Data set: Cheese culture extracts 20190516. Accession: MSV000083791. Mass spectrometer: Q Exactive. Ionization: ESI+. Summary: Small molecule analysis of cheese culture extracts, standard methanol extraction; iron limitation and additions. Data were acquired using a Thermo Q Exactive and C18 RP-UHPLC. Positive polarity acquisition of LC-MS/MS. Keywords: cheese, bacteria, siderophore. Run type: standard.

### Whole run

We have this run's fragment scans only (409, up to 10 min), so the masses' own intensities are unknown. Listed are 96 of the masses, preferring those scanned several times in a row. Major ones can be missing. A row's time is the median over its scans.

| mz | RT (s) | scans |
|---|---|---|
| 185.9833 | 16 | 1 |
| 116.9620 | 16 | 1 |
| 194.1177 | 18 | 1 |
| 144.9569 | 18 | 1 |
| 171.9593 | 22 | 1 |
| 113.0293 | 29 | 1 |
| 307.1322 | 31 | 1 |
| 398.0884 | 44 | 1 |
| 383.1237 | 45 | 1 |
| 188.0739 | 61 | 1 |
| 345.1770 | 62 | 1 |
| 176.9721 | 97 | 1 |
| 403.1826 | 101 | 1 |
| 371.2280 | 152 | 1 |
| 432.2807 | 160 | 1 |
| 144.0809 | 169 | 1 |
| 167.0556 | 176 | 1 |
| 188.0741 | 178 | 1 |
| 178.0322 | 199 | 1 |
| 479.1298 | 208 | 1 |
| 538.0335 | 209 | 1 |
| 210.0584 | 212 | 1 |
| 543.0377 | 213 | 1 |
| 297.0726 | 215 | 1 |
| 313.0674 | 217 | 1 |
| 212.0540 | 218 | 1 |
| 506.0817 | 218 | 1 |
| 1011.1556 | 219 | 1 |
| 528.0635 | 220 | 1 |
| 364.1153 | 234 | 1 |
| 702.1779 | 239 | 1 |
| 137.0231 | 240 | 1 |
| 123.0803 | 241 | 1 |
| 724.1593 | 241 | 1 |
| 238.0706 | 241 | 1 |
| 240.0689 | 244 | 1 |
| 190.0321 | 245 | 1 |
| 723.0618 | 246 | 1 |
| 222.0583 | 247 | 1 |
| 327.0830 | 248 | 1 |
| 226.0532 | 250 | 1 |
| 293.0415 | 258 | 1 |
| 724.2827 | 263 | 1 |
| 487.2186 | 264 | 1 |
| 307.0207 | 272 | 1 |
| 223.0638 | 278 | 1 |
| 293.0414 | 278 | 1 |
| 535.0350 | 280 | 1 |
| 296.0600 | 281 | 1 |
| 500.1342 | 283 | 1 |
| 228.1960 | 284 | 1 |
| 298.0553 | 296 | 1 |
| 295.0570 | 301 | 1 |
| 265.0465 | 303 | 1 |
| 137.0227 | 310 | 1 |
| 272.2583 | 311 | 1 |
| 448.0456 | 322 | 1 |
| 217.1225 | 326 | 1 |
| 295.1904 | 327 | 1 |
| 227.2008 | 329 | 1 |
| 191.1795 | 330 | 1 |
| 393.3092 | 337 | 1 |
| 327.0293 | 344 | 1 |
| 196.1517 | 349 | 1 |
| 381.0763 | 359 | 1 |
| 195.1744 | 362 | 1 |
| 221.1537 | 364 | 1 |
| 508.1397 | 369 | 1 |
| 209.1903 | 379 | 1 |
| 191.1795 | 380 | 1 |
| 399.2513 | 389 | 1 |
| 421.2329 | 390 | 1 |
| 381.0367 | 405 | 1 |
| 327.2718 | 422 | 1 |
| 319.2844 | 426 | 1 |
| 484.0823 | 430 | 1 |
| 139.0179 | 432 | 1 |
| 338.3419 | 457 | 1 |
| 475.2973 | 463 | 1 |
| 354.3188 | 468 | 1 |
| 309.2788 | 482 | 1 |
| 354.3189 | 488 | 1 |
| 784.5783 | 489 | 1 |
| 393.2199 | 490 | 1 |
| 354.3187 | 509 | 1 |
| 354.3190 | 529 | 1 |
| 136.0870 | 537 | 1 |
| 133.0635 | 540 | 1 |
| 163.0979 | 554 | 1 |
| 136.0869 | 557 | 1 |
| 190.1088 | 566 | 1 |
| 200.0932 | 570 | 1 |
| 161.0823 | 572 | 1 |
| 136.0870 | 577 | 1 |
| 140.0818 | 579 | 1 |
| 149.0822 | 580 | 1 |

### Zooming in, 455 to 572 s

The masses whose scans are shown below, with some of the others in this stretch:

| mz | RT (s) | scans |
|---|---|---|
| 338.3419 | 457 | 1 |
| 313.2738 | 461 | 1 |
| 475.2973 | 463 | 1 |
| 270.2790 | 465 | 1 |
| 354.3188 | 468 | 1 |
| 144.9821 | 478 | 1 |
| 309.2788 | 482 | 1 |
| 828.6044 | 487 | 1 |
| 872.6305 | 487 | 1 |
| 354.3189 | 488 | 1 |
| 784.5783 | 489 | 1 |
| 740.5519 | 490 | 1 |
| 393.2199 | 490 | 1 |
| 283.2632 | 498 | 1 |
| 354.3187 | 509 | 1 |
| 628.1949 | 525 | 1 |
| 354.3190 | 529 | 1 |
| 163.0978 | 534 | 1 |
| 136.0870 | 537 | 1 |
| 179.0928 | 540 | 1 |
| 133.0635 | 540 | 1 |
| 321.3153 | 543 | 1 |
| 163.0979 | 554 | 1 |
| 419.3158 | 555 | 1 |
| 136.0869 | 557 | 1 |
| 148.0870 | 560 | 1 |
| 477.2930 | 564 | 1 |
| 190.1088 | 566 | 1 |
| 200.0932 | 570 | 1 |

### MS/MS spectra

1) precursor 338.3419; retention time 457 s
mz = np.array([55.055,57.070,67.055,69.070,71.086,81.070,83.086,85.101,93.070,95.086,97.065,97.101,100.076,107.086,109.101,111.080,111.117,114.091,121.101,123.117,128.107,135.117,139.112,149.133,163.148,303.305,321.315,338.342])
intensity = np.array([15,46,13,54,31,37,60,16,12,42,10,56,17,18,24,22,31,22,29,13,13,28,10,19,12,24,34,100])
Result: Likely formula C22H43NO ([M+H]+, ion C22H44NO+). Class: Fatty Acyls.
Assigned peaks: 55.055 C4H7+; 57.070 C4H9+; 67.055 C5H7+; 69.070 C5H9+; 71.086 C5H11+; 81.070 C6H9+; 83.086 C6H11+; 85.101 C6H13+; 93.070 C7H9+; 95.086 C7H11+; 97.065 C6H9O+; 97.101 C7H13+; 100.076 C5H10NO+; 107.086 C8H11+; 109.101 C8H13+; 111.080 C7H11O+; 111.117 C8H15+; 114.091 C6H12NO+; 121.101 C9H13+; 123.117 C9H15+; 128.107 C7H14NO+; 135.117 C10H15+; 139.112 C9H15O+; 149.133 C11H17+; 163.148 C12H19+; 303.305 C22H39+ (loss of H2O + NH3); 321.315 C22H41O+ (loss of NH3); 338.342 C22H44NO+ (precursor)

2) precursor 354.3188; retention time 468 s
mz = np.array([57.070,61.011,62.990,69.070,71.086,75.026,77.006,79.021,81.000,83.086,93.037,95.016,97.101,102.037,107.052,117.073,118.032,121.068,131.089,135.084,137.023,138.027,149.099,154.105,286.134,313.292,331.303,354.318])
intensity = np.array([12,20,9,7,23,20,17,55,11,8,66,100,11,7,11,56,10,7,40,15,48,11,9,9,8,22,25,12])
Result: Formula: undetermined. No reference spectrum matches.

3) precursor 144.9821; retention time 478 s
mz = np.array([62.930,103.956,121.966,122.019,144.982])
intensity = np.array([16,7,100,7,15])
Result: Likely inorganic or metal-containing ion.

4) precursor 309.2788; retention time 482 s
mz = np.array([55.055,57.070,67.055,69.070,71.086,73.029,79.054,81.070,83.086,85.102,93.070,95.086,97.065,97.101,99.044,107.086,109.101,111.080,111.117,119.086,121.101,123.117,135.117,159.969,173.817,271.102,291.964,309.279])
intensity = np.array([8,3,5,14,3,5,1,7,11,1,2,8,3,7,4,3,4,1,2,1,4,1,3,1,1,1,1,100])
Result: Ion formula C20H37O2+; adduct and structure open.
Assigned peaks: 55.055 C4H7+; 57.070 C4H9+; 67.055 C5H7+; 69.070 C5H9+; 71.086 C5H11+; 73.029 C3H5O2+; 79.054 C6H7+; 81.070 C6H9+; 83.086 C6H11+; 85.102 C6H13+; 93.070 C7H9+; 95.086 C7H11+; 97.065 C6H9O+; 97.101 C7H13+; 99.044 C5H7O2+; 107.086 C8H11+; 109.101 C8H13+; 111.080 C7H11O+; 111.117 C8H15+; 119.086 C9H11+; 121.101 C9H13+; 123.117 C9H15+; 135.117 C10H15+; 309.279 C20H37O2+ (precursor)

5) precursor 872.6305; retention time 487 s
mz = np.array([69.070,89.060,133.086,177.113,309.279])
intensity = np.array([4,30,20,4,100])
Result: Likely formula C44H86O15 ([M+NH4]+, ion C44H90NO15+).
Candidates for C44H86O15 [M+NH4]+, with the chance of each: CCCCCCCCC=CCCCCCCCC(=O)OCCOCCOCCOCCOCCOCCOCCOCCOCCOCCOCCOCCOCCO (in silico) (20%); other (80%)
Assigned peaks: 69.070 C5H9+; 89.060 C4H9O2+; 133.086 C6H13O3+; 177.113 C8H17O4+; 309.279 C20H37O2+

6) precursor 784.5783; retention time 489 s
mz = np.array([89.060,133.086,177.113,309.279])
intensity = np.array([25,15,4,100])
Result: Likely formula C40H78O13 ([M+NH4]+, ion C40H82NO13+).
Candidates for C40H78O13 [M+NH4]+, with the chance of each: CCCCCCCCC=CCCCCCCCC(=O)OCCOCCOCCOCCOCCOCCOCCOCCOCCOCCOCCO (in silico) (20%); other (80%)
Assigned peaks: 89.060 C4H9O2+; 133.086 C6H13O3+; 177.113 C8H17O4+; 309.279 C20H37O2+

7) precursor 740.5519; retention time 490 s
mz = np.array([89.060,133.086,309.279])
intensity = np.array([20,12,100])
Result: Likely formula C38H74O12 ([M+NH4]+, ion C38H78NO12+). Class: Fatty Acyls.
Candidates for C38H74O12 [M+NH4]+, with the chance of each: CCCCCCCCC=CCCCCCCCC(=O)OCCOCCOCCOCCOCCOCCOCCOCCOCCOCCO (in silico) (22%); other (78%)
Assigned peaks: 89.060 C4H9O2+; 133.086 C6H13O3+; 309.279 C20H37O2+

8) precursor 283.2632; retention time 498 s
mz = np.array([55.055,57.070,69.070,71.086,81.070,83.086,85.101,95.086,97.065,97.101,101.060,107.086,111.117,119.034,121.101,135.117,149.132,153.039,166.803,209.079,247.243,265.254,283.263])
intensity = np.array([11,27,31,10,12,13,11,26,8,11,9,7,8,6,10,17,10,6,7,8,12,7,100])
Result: Ion formula C18H35O2+; adduct and structure open.
Assigned peaks: 55.055 C4H7+; 57.070 C4H9+; 69.070 C5H9+; 71.086 C5H11+; 81.070 C6H9+; 83.086 C6H11+; 85.101 C6H13+; 95.086 C7H11+; 97.065 C6H9O+; 97.101 C7H13+; 101.060 C5H9O2+; 107.086 C8H11+; 111.117 C8H15+; 121.101 C9H13+; 135.117 C10H15+; 149.132 C11H17+; 247.243 C18H31+ (loss of 2 H2O); 283.263 C18H35O2+ (precursor)

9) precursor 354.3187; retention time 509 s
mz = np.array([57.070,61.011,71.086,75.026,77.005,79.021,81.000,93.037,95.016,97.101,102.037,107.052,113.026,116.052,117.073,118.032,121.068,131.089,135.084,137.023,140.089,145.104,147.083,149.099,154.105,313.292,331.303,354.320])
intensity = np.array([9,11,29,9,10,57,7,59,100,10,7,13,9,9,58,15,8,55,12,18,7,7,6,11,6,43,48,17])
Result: Formula: undetermined. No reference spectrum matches.

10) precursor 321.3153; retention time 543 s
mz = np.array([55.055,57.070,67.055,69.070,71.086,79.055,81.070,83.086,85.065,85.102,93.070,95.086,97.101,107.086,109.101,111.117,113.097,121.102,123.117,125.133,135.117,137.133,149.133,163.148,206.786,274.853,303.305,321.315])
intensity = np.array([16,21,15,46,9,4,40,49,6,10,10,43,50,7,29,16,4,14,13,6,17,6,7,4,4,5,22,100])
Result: Ion formula C22H41O+; adduct and structure open. Class: Fatty Acyls.
Assigned peaks: 55.055 C4H7+; 57.070 C4H9+; 67.055 C5H7+; 69.070 C5H9+; 71.086 C5H11+; 79.055 C6H7+; 81.070 C6H9+; 83.086 C6H11+; 85.065 C5H9O+; 85.102 C6H13+; 93.070 C7H9+; 95.086 C7H11+; 97.101 C7H13+; 107.086 C8H11+; 109.101 C8H13+; 111.117 C8H15+; 113.097 C7H13O+; 121.102 C9H13+; 123.117 C9H15+; 125.133 C9H17+; 135.117 C10H15+; 137.133 C10H17+; 149.133 C11H17+; 163.148 C12H19+; 303.305 C22H39+ (loss of H2O); 321.315 C22H41O+ (precursor)

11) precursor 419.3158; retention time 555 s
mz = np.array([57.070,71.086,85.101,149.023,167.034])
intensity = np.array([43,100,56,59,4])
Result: Precursor ion composition C26H43O4+; no structure assigned.
Assigned peaks: 57.070 C4H9+; 71.086 C5H11+; 85.101 C6H13+; 149.023 C8H5O3+; 167.034 C8H7O4+

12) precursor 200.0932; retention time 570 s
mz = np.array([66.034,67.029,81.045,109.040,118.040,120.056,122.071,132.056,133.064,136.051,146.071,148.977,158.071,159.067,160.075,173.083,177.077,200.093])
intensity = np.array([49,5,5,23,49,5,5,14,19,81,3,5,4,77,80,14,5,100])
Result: Ion formula C10H10N5+; adduct and structure open.
Assigned peaks: 66.034 C4H4N+; 67.029 C3H3N2+; 81.045 C4H5N2+; 118.040 C6H4N3+ (loss of C4H6N2); 120.056 C6H6N3+ (loss of C4H4N2); 122.071 C6H8N3+ (loss of C4H2N2); 132.056 C7H6N3+ (loss of C3H4N2); 133.064 C7H7N3+•; 146.071 C8H8N3+ (loss of C2H2N2); 158.071 C9H8N3+ (loss of CH2N2); 159.067 C8H7N4+ (loss of C2H3N); 160.075 C8H8N4+•; 173.083 C9H9N4+ (loss of HCN); 200.093 C10H10N5+ (precursor)

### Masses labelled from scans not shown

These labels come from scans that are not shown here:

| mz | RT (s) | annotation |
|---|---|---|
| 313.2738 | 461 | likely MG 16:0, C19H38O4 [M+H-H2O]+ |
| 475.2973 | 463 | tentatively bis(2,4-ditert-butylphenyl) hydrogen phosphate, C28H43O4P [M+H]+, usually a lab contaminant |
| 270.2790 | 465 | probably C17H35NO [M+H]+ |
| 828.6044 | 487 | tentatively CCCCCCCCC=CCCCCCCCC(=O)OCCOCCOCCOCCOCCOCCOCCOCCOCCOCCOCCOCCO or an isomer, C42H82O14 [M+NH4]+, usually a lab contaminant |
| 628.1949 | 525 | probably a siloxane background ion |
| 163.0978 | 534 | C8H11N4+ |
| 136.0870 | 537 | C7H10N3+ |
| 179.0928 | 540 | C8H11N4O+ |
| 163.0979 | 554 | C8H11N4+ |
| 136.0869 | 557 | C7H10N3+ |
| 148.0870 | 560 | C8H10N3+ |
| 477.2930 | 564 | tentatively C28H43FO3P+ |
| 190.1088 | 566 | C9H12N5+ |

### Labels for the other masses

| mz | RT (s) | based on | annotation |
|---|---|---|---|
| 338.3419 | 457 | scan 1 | probably C22H43NO [M+H]+ |
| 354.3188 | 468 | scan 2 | unassigned |
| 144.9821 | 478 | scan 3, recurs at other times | probably an inorganic or metal-containing ion (perhaps background, or a peak's tail) |
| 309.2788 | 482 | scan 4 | C20H37O2+ |
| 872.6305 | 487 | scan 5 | probably C44H86O15 [M+NH4]+ |
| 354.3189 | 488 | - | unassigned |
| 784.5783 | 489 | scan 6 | probably C40H78O13 [M+NH4]+ |
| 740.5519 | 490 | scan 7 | probably C38H74O12 [M+NH4]+ |
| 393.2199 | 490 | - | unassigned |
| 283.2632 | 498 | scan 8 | C18H35O2+ |
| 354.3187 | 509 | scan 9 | unassigned |
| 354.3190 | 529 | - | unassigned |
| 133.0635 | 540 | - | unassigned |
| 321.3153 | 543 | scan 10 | C22H41O+ |
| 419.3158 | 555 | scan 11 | C26H43O4+ |
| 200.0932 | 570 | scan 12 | C10H10N5+ |